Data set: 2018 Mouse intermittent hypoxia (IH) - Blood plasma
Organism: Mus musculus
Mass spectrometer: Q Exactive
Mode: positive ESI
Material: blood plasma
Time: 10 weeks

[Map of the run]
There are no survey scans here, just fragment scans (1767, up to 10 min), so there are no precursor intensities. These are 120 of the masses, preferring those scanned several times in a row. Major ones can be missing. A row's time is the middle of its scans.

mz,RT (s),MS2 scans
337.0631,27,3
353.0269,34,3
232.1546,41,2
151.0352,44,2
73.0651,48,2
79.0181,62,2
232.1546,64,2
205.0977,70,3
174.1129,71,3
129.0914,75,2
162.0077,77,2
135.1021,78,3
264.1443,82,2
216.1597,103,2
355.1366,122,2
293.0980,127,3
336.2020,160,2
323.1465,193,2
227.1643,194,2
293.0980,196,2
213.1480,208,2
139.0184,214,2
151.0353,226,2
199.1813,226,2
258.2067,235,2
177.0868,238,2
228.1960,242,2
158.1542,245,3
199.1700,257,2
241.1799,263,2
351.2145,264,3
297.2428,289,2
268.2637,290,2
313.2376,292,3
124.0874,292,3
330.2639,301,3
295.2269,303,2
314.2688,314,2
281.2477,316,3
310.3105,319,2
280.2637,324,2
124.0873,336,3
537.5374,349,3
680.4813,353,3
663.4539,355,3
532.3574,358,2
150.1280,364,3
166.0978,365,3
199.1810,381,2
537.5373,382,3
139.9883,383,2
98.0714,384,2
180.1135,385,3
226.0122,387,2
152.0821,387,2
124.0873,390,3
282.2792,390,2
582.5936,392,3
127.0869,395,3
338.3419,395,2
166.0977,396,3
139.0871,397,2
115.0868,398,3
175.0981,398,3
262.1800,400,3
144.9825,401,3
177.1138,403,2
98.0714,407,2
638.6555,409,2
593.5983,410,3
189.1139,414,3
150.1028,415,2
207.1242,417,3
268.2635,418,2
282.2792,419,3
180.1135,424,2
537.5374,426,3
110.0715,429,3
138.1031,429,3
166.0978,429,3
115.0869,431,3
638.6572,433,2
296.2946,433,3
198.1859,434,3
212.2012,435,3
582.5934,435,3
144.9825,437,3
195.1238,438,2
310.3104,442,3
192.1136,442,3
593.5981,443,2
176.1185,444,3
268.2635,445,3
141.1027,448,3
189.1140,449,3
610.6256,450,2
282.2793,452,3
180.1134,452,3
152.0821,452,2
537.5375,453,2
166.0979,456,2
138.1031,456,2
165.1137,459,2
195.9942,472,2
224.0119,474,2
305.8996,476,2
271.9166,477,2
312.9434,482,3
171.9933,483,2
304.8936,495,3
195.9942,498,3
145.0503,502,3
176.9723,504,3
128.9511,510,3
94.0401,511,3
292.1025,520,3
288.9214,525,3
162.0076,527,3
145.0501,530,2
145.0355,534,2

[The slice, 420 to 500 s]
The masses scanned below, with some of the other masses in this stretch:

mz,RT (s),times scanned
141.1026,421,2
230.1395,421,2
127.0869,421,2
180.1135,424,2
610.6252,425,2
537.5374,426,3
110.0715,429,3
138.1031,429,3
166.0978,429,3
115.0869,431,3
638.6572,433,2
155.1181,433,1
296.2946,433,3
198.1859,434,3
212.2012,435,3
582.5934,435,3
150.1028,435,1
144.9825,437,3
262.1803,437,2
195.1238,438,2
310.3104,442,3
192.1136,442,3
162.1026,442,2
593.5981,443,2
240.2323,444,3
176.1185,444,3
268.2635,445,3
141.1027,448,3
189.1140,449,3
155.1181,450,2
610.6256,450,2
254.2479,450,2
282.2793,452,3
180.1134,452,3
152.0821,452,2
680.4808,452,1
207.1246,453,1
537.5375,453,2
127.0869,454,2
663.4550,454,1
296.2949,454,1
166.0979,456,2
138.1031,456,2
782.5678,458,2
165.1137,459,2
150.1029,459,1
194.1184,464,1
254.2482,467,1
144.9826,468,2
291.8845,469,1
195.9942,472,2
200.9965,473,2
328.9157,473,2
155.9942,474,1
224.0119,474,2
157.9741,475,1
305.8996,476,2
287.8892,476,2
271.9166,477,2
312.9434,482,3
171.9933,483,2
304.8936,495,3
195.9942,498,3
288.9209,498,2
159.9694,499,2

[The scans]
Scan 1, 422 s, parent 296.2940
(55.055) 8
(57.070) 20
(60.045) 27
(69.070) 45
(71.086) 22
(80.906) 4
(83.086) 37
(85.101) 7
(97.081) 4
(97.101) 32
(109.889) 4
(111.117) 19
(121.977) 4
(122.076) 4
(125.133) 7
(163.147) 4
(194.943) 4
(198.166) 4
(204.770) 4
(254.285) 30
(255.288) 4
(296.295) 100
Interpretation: Composition C19H38NO+; not identified further.
Assigned peaks:
- 55.055 C4H7+
- 57.070 C4H9+
- 60.045 C2H6NO+
- 69.070 C5H9+
- 71.086 C5H11+
- 83.086 C6H11+
- 85.101 C6H13+
- 97.101 C7H13+ loss of C12H25NO
- 111.117 C8H15+ loss of C11H23NO
- 125.133 C9H17+ loss of C10H21NO
- 254.285 C17H36N+ loss of C2H2O
- 296.295 C19H38NO+ (precursor)

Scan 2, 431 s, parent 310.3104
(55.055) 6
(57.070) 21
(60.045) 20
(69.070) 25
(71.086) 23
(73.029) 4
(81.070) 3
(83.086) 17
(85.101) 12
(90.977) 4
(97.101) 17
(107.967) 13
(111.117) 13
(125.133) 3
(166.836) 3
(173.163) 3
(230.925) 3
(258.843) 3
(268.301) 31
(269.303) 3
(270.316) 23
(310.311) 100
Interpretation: Composition C20H40NO+; not identified further. Possibly formed in the source.
Assigned peaks:
- 55.055 C4H7+
- 57.070 C4H9+
- 60.045 C2H6NO+
- 69.070 C5H9+
- 71.086 C5H11+
- 81.070 C6H9+
- 83.086 C6H11+
- 85.101 C6H13+
- 97.101 C7H13+
- 111.117 C8H15+ loss of C12H25NO
- 125.133 C9H17+ loss of C11H23NO
- 268.301 C18H38N+ loss of C2H2O
- 310.311 C20H40NO+ (precursor)

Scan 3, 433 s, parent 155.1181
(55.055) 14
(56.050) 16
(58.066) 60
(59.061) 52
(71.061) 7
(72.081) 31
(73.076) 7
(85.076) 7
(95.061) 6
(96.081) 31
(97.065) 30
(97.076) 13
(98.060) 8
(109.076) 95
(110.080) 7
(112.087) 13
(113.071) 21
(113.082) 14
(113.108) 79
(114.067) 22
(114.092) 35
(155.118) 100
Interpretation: Composition C8H15N2O+; not identified further.
Assigned peaks:
- 55.055 C4H7+ loss of C4H8N2O
- 56.050 C3H6N+ loss of C5H9NO
- 58.066 C3H8N+ loss of C5H7NO
- 59.061 C2H7N2+ loss of C6H8O
- 71.061 C3H7N2+ loss of C5H8O
- 72.081 C4H10N+ loss of C4H5NO
- 73.076 C3H9N2+ loss of C5H6O
- 85.076 C4H9N2+ loss of C4H6O
- 95.061 C5H7N2+ loss of C3H8O
- 96.081 C6H10N+ loss of C2H5NO
- 97.065 C6H9O+ loss of C2H6N2
- 97.076 C5H9N2+ loss of C3H6O
- 98.060 C5H8NO+ loss of C3H7N
- 109.076 C6H9N2+ loss of C2H6O
- 113.071 C5H9N2O+ loss of C3H6
- 113.108 C6H13N2+ loss of C2H2O
- 114.092 C6H12NO+ loss of C2H3N
- 155.118 C8H15N2O+ (precursor)

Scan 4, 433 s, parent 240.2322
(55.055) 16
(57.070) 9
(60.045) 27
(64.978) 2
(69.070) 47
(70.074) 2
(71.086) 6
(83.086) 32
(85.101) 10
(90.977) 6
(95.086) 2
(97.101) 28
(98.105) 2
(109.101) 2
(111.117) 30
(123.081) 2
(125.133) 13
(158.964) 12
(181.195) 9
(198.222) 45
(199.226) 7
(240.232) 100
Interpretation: Composition C15H30NO+; not identified further.
Assigned peaks:
- 55.055 C4H7+ loss of C11H23NO
- 57.070 C4H9+ loss of C11H21NO
- 60.045 C2H6NO+ loss of C13H24
- 69.070 C5H9+ loss of C10H21NO
- 71.086 C5H11+ loss of C10H19NO
- 83.086 C6H11+ loss of C9H19NO
- 85.101 C6H13+ loss of C9H17NO
- 97.101 C7H13+ loss of C8H17NO
- 109.101 C8H13+ loss of C7H17NO
- 111.117 C8H15+ loss of C7H15NO
- 125.133 C9H17+ loss of C6H13NO
- 181.195 C13H25+ loss of C2H5NO
- 198.222 C13H28N+ loss of C2H2O
- 240.232 C15H30NO+ (precursor)

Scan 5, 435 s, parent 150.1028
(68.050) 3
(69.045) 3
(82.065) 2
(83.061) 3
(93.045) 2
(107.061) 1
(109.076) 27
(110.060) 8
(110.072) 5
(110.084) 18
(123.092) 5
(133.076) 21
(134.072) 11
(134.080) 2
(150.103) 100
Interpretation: Composition C8H12N3+; not identified further.
Assigned peaks:
- 68.050 C4H6N+ loss of C4H6N2
- 69.045 C3H5N2+ loss of C5H7N
- 82.065 C5H8N+ loss of C3H4N2
- 83.061 C4H7N2+ loss of C4H5N
- 93.045 C5H5N2+ loss of C3H7N
- 109.076 C6H9N2+ loss of C2H3N
- 110.072 C5H8N3+ loss of C3H4
- 123.092 C7H11N2+ loss of HCN
- 133.076 C8H9N2+ loss of NH3
- 134.072 C7H8N3+ loss of CH4
- 150.103 C8H12N3+ (precursor)

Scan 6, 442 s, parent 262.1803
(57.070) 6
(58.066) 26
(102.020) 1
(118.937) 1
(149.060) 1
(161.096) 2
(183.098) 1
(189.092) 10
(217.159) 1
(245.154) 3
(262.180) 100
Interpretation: Composition C16H24NO2+; not identified further.
Assigned peaks:
- 57.070 C4H9+
- 58.066 C3H8N+
- 161.096 C11H13O+ loss of C5H11NO
- 189.092 C12H13O2+ loss of C4H11N
- 217.159 C15H21O+ loss of CH3NO
- 245.154 C16H21O2+ loss of NH3
- 262.180 C16H24NO2+ (precursor)

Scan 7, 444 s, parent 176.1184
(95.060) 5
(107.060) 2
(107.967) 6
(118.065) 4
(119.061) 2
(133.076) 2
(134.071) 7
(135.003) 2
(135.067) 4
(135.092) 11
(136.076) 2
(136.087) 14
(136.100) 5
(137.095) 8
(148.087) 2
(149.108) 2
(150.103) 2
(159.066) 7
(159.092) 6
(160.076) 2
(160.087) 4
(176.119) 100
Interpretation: Composition C10H14N3+; not identified further.
Assigned peaks:
- 95.060 C5H7N2+ loss of C5H7N
- 107.060 C6H7N2+ loss of C4H7N
- 118.065 C8H8N+ loss of C2H6N2
- 119.061 C7H7N2+ loss of C3H7N
- 133.076 C8H9N2+ loss of C2H5N
- 134.071 C7H8N3+ loss of C3H6
- 135.092 C8H11N2+ loss of C2H3N
- 136.087 C7H10N3+ loss of C3H4
- 136.100 C8H12N2+•
- 137.095 C7H11N3+•
- 148.087 C8H10N3+ loss of C2H4
- 149.108 C9H13N2+ loss of HCN
- 150.103 C8H12N3+ loss of C2H2
- 159.092 C10H11N2+ loss of NH3
- 160.087 C9H10N3+ loss of CH4
- 176.119 C10H14N3+ (precursor)

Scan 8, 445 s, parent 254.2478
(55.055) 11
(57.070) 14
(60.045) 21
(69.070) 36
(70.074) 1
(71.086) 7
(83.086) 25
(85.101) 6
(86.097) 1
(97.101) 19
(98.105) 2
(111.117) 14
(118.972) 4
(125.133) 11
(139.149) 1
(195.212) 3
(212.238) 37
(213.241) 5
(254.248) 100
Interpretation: Ion C16H32NO+, likely [M+H]+ of C16H31NO; structure open.
Assigned peaks:
- 55.055 C4H7+ loss of C12H25NO
- 57.070 C4H9+ loss of C12H23NO
- 60.045 C2H6NO+ loss of C14H26
- 69.070 C5H9+ loss of C11H23NO
- 71.086 C5H11+ loss of C11H21NO
- 83.086 C6H11+ loss of C10H21NO
- 85.101 C6H13+ loss of C10H19NO
- 97.101 C7H13+ loss of C9H19NO
- 111.117 C8H15+ loss of C8H17NO
- 125.133 C9H17+ loss of C7H15NO
- 195.212 C14H27+ loss of C2H5NO
- 212.238 C14H30N+ loss of C2H2O
- 254.248 C16H32NO+ (precursor)

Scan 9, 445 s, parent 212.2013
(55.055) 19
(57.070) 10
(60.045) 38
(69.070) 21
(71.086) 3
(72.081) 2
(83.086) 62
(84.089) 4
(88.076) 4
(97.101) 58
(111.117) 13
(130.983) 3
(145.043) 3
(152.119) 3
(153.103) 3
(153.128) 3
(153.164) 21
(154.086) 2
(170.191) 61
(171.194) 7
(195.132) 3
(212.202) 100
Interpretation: Composition C13H26NO+; not identified further.
Assigned peaks:
- 55.055 C4H7+ loss of C9H19NO
- 57.070 C4H9+ loss of C9H17NO
- 60.045 C2H6NO+ loss of C11H20
- 69.070 C5H9+ loss of C8H17NO
- 71.086 C5H11+ loss of C8H15NO
- 83.086 C6H11+ loss of C7H15NO
- 88.076 C4H10NO+ loss of C9H16
- 97.101 C7H13+ loss of C6H13NO
- 111.117 C8H15+ loss of C5H11NO
- 153.128 C10H17O+ loss of C3H9N
- 153.164 C11H21+ loss of C2H5NO
- 170.191 C11H24N+ loss of C2H2O
- 212.202 C13H26NO+ (precursor)

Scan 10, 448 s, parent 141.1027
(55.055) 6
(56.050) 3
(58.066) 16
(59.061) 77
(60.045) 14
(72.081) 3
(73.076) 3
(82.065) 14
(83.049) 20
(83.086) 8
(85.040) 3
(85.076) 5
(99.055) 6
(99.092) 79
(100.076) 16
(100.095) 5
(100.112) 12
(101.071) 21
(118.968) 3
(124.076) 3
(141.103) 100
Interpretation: Composition C7H13N2O+; not identified further.
Assigned peaks:
- 55.055 C4H7+ loss of C3H6N2O
- 58.066 C3H8N+ loss of C4H5NO
- 59.061 C2H7N2+ loss of C5H6O
- 60.045 C2H6NO+ loss of C5H7N
- 82.065 C5H8N+ loss of C2H5NO
- 83.049 C5H7O+ loss of C2H6N2
- 83.086 C6H11+ loss of CH2N2O
- 85.076 C4H9N2+ loss of C3H4O
- 99.055 C4H7N2O+ loss of C3H6
- 99.092 C5H11N2+ loss of C2H2O
- 100.076 C5H10NO+ loss of C2H3N
- 101.071 C4H9N2O+ loss of C3H4
- 141.103 C7H13N2O+ (precursor)

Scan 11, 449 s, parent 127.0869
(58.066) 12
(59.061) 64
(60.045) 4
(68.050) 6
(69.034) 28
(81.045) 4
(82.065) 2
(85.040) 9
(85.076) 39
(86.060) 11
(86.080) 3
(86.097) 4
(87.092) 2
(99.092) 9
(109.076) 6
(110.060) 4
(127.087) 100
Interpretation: Composition C6H11N2O+; not identified further.
Assigned peaks:
- 58.066 C3H8N+ loss of C3H3NO
- 59.061 C2H7N2+ loss of C4H4O
- 60.045 C2H6NO+ loss of C4H5N
- 68.050 C4H6N+ loss of C2H5NO
- 69.034 C4H5O+ loss of C2H6N2
- 81.045 C4H5N2+ loss of C2H6O
- 85.040 C3H5N2O+ loss of C3H6
- 85.076 C4H9N2+ loss of C2H2O
- 86.060 C4H8NO+ loss of C2H3N
- 99.092 C5H11N2+ loss of CO
- 109.076 C6H9N2+ loss of H2O
- 110.060 C6H8NO+ loss of NH3
- 127.087 C6H11N2O+ (precursor)

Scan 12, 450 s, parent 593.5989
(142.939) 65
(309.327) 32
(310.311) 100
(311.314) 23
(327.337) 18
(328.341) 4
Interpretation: [M+H]+ of C38H76N2O2; probably CCCCCCCCCCCCCCCCCC(=O)NCCNC(=O)CCCCCCCCCCCCCCCCC or a near isomer. Likely class: Fatty Acyls.
Assigned peaks:
- 309.327 C20H41N2+
- 310.311 C20H40NO+
- 327.337 C20H43N2O+

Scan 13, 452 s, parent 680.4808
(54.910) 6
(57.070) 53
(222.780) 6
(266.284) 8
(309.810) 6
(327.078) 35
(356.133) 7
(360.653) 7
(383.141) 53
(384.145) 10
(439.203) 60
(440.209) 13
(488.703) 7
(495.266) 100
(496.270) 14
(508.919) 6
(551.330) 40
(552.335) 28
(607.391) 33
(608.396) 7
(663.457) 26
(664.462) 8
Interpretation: Tris(2,4-di-tert-butylphenyl)phosphate, CC(C)(C)c1ccc(OP(=O)(Oc2ccc(C(C)(C)C)cc2C(C)(C)C)Oc2ccc(C(C)(C)C)cc2C(C)(C)C)c(C(C)(C)C)c1 or a close isomer (C42H63O4P, [M+NH4]+). Likely class: Organic phosphoric acids and derivatives.
Candidates for C42H63O4P [M+NH4]+, with the chance of each:
- Tris(2,4-di-tert-butylphenyl)phosphate, CC(C)(C)c1ccc(OP(=O)(Oc2ccc(C(C)(C)C)cc2C(C)(C)C)Oc2ccc(C(C)(C)C)cc2C(C)(C)C)c(C(C)(C)C)c1: 0.42
- something else: 0.58
Assigned peaks:
- 57.070 C4H9+
- 266.284 C18H36N+
- 327.078 C18H16O4P+
- 383.141 C22H24O4P+
- 439.203 C26H32O4P+
- 495.266 C30H40O4P+ loss of C12H27N
- 551.330 C34H48O4P+ loss of C8H19N
- 607.391 C38H56O4P+ loss of C4H11N
- 663.457 C42H64O4P+ loss of NH3

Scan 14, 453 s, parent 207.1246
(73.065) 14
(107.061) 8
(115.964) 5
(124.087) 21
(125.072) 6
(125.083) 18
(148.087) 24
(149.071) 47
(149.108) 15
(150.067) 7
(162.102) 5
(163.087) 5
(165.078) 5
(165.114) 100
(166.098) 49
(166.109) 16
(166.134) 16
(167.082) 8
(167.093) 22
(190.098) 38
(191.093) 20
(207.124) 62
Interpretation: Composition C10H15N4O+; not identified further.
Assigned peaks:
- 73.065 C4H9O+ loss of C6H6N4
- 107.061 C6H7N2+ loss of C4H8N2O
- 124.087 C6H10N3+ loss of C4H5NO
- 125.072 C6H9N2O+ loss of C4H6N2
- 125.083 C5H9N4+ loss of C5H6O
- 148.087 C8H10N3+ loss of C2H5NO
- 149.071 C8H9N2O+ loss of C2H6N2
- 149.108 C9H13N2+ loss of CH2N2O
- 150.067 C7H8N3O+ loss of C3H7N
- 162.102 C9H12N3+ loss of CH3NO
- 163.087 C9H11N2O+ loss of CH4N2
- 165.078 C7H9N4O+ loss of C3H6
- 165.114 C8H13N4+ loss of C2H2O
- 166.098 C8H12N3O+ loss of C2H3N
- 167.093 C7H11N4O+ loss of C3H4
- 190.098 C10H12N3O+ loss of NH3
- 191.093 C9H11N4O+ loss of CH4
- 207.124 C10H15N4O+ (precursor)

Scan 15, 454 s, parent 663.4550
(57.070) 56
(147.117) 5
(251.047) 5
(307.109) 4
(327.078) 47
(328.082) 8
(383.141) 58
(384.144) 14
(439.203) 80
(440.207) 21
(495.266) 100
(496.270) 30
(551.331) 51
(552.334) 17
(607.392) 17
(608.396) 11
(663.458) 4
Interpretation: Elutes with scan 13, and together they fit one molecule, C42H63O4P, as [M+NH4]+ there and [M+H]+ here. Tentative: Tris(2,4-di-tert-butylphenyl)phosphate (C42H63O4P, [M+H]+), CC(C)(C)c1ccc(OP(=O)(Oc2ccc(C(C)(C)C)cc2C(C)(C)C)Oc2ccc(C(C)(C)C)cc2C(C)(C)C)c(C(C)(C)C)c1, or a close isomer. Class: Organic phosphoric acids and derivatives.
Assigned peaks:
- 327.078 C18H16O4P+
- 383.141 C22H24O4P+
- 439.203 C26H32O4P+
- 495.266 C30H40O4P+ loss of C12H24
- 551.331 C34H48O4P+ loss of C8H16
- 607.392 C38H56O4P+ loss of C4H8
- 663.458 C42H64O4P+ (precursor)

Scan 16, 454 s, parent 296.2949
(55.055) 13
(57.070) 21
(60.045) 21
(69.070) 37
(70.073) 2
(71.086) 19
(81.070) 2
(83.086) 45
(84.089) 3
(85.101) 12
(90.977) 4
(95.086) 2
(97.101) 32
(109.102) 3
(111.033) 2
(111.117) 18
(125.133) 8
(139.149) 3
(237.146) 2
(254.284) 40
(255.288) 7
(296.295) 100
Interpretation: Composition C19H38NO+; not identified further.
Assigned peaks:
- 55.055 C4H7+
- 57.070 C4H9+
- 60.045 C2H6NO+
- 69.070 C5H9+
- 71.086 C5H11+
- 81.070 C6H9+
- 83.086 C6H11+
- 85.101 C6H13+
- 97.101 C7H13+ loss of C12H25NO
- 109.102 C8H13+ loss of C11H25NO
- 111.117 C8H15+ loss of C11H23NO
- 125.133 C9H17+ loss of C10H21NO
- 139.149 C10H19+ loss of C9H19NO
- 254.284 C17H36N+ loss of C2H2O
- 296.295 C19H38NO+ (precursor)

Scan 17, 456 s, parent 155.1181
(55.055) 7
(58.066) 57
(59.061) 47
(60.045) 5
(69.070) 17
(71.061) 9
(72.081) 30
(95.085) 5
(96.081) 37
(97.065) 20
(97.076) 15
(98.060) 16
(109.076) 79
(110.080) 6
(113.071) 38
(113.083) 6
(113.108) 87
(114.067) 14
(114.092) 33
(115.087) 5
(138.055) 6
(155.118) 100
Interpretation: Composition C8H15N2O+; not identified further.
Assigned peaks:
- 55.055 C4H7+ loss of C4H8N2O
- 58.066 C3H8N+ loss of C5H7NO
- 59.061 C2H7N2+ loss of C6H8O
- 60.045 C2H6NO+ loss of C6H9N
- 69.070 C5H9+ loss of C3H6N2O
- 71.061 C3H7N2+ loss of C5H8O
- 72.081 C4H10N+ loss of C4H5NO
- 95.085 C7H11+ loss of CH4N2O
- 96.081 C6H10N+ loss of C2H5NO
- 97.065 C6H9O+ loss of C2H6N2
- 97.076 C5H9N2+ loss of C3H6O
- 98.060 C5H8NO+ loss of C3H7N
- 109.076 C6H9N2+ loss of C2H6O
- 113.071 C5H9N2O+ loss of C3H6
- 113.108 C6H13N2+ loss of C2H2O
- 114.092 C6H12NO+ loss of C2H3N
- 115.087 C5H11N2O+ loss of C3H4
- 155.118 C8H15N2O+ (precursor)

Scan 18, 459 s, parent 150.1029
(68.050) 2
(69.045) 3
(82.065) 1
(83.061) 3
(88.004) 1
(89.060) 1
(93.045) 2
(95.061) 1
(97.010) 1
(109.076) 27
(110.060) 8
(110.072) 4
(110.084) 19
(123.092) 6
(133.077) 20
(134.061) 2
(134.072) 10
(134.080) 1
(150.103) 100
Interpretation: Composition C8H12N3+; not identified further.
Assigned peaks:
- 68.050 C4H6N+ loss of C4H6N2
- 69.045 C3H5N2+ loss of C5H7N
- 82.065 C5H8N+ loss of C3H4N2
- 83.061 C4H7N2+ loss of C4H5N
- 93.045 C5H5N2+ loss of C3H7N
- 95.061 C5H7N2+ loss of C3H5N
- 109.076 C6H9N2+ loss of C2H3N
- 110.072 C5H8N3+ loss of C3H4
- 123.092 C7H11N2+ loss of HCN
- 133.077 C8H9N2+ loss of NH3
- 134.072 C7H8N3+ loss of CH4
- 150.103 C8H12N3+ (precursor)

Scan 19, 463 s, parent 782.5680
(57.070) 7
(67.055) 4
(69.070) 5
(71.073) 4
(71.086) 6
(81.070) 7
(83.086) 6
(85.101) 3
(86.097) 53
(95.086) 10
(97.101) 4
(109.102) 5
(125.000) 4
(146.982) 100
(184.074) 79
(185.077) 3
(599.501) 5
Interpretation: Ion C42H82NNaO8P+, likely [M+Na]+ of C42H82NO8P; structure open. Likely class: Glycerophospholipids.
Assigned peaks:
- 57.070 C4H9+
- 67.055 C5H7+
- 69.070 C5H9+
- 71.086 C5H11+
- 81.070 C6H9+
- 83.086 C6H11+
- 86.097 C5H12N+
- 95.086 C7H11+
- 109.102 C8H13+
- 146.982 C2H5NaO4P+
- 599.501 C37H68NaO4+ loss of C5H14NO4P

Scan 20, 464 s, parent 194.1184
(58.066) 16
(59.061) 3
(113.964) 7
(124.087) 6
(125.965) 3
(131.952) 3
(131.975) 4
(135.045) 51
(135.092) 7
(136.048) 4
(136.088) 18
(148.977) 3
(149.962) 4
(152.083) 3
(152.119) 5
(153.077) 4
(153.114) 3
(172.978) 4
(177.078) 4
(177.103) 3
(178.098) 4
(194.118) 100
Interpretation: Ion formula probably C11H16NO2+.
Assigned peaks:
- 58.066 C3H8N+ loss of C8H8O2
- 135.045 C8H7O2+ loss of C3H9N
- 136.088 C9H12O+•
- 194.118 C11H16NO2+ (precursor)

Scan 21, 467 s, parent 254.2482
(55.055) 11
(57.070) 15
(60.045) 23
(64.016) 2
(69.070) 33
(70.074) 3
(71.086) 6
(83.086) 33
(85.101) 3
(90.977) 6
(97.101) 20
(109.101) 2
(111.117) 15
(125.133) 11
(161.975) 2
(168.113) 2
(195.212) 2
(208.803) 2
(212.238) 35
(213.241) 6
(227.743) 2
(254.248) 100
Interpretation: Ion C16H32NO+, likely [M+H]+ of C16H31NO; structure open.
Assigned peaks:
- 55.055 C4H7+ loss of C12H25NO
- 57.070 C4H9+ loss of C12H23NO
- 60.045 C2H6NO+ loss of C14H26
- 69.070 C5H9+ loss of C11H23NO
- 71.086 C5H11+ loss of C11H21NO
- 83.086 C6H11+ loss of C10H21NO
- 85.101 C6H13+ loss of C10H19NO
- 97.101 C7H13+ loss of C9H19NO
- 109.101 C8H13+ loss of C8H19NO
- 111.117 C8H15+ loss of C8H17NO
- 125.133 C9H17+ loss of C7H15NO
- 195.212 C14H27+ loss of C2H5NO
- 212.238 C14H30N+ loss of C2H2O
- 254.248 C16H32NO+ (precursor)

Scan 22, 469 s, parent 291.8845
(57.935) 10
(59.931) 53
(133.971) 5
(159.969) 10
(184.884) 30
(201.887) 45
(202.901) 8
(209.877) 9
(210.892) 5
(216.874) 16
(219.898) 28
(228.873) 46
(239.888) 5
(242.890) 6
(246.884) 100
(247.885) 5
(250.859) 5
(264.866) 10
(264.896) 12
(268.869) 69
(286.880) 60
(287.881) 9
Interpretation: Reads as inorganic or metal-containing ion.

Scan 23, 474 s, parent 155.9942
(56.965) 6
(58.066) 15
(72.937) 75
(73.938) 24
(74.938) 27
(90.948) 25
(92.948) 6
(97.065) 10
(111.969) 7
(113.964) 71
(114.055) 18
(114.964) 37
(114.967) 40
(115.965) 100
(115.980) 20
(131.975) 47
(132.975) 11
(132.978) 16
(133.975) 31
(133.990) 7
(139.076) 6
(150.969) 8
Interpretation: Reads as inorganic or metal-containing ion.

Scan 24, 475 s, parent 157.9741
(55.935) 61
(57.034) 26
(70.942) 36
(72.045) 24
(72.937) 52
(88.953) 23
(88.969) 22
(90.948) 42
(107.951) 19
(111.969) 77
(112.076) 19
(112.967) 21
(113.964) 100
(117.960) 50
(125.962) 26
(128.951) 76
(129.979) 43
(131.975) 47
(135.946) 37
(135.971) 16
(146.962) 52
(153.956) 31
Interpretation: Reads as inorganic or metal-containing ion.

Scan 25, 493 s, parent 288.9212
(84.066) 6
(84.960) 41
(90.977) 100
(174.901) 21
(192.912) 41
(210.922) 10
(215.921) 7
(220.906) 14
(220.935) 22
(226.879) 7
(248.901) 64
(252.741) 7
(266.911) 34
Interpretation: Reads as inorganic or metal-containing ion.

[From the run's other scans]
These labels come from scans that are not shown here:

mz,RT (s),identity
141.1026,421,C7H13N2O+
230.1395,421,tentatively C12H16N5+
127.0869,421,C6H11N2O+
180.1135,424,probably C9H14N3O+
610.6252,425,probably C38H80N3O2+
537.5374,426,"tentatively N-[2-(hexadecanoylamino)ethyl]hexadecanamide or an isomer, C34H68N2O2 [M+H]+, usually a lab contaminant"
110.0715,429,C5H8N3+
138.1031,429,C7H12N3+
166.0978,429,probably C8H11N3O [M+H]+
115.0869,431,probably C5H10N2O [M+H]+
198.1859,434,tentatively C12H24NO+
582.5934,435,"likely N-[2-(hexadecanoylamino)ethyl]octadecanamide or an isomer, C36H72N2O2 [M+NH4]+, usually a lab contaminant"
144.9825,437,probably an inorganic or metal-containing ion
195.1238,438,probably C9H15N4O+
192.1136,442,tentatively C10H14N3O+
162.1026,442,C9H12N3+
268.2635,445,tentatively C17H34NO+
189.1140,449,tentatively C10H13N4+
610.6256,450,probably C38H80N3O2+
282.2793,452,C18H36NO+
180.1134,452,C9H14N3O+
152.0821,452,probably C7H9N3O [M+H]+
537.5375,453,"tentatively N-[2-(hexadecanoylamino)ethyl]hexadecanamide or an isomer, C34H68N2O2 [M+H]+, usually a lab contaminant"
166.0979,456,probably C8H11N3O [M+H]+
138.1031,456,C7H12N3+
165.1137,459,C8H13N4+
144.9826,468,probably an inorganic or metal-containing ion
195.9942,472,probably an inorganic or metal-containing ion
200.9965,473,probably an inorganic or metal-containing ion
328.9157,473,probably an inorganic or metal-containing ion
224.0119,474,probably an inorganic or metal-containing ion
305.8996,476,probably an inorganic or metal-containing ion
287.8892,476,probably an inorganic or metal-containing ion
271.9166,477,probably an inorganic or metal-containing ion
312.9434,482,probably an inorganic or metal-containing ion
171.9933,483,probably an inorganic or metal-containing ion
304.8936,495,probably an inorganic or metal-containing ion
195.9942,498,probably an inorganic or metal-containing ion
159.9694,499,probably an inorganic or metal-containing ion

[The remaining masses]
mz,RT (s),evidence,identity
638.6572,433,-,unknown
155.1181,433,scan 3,C8H15N2O+
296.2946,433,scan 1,C19H38NO+
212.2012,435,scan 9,C13H26NO+
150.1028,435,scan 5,C8H12N3+
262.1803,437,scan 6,C16H24NO2+
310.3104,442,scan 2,C20H40NO+
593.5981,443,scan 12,"likely CCCCCCCCCCCCCCCCCC(=O)NCCNC(=O)CCCCCCCCCCCCCCCCC or an isomer, C38H76N2O2 [M+H]+, usually a lab contaminant"
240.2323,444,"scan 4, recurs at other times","C15H30NO+ (perhaps background, or a peak's tail)"
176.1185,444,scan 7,C10H14N3+
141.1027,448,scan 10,C7H13N2O+
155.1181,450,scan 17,C8H15N2O+
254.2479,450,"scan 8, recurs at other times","probably C16H31NO [M+H]+ (perhaps background, or a peak's tail)"
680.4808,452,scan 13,"Tris(2,4-di-tert-butylphenyl)phosphate or an isomer, C42H63O4P [M+NH4]+, usually a lab contaminant"
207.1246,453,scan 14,C10H15N4O+
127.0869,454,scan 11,C6H11N2O+
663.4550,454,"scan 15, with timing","probably [M+H]+ of the molecule that gives 680.4808 (Tris(2,4-di-tert-butylphenyl)phosphate or an isomer), usually a lab contaminant"
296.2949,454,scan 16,C19H38NO+
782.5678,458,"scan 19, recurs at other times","probably C42H82NO8P [M+Na]+ (perhaps background, or a peak's tail)"
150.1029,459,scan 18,C8H12N3+
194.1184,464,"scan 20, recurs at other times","tentatively C11H16NO2+ (perhaps background, or a peak's tail)"
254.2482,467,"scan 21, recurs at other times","probably C16H31NO [M+H]+ (perhaps background, or a peak's tail)"
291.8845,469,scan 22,probably an inorganic or metal-containing ion
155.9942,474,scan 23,probably an inorganic or metal-containing ion
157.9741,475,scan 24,probably an inorganic or metal-containing ion
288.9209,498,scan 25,probably an inorganic or metal-containing ion

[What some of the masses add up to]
- At 452 s, 2 masses probably come from one molecule, Tris(2,4-di-tert-butylphenyl)phosphate or an isomer (C42H63O4P), usually a lab contaminant: 680.4808 [M+NH4]+ and 663.4550 [M+H]+.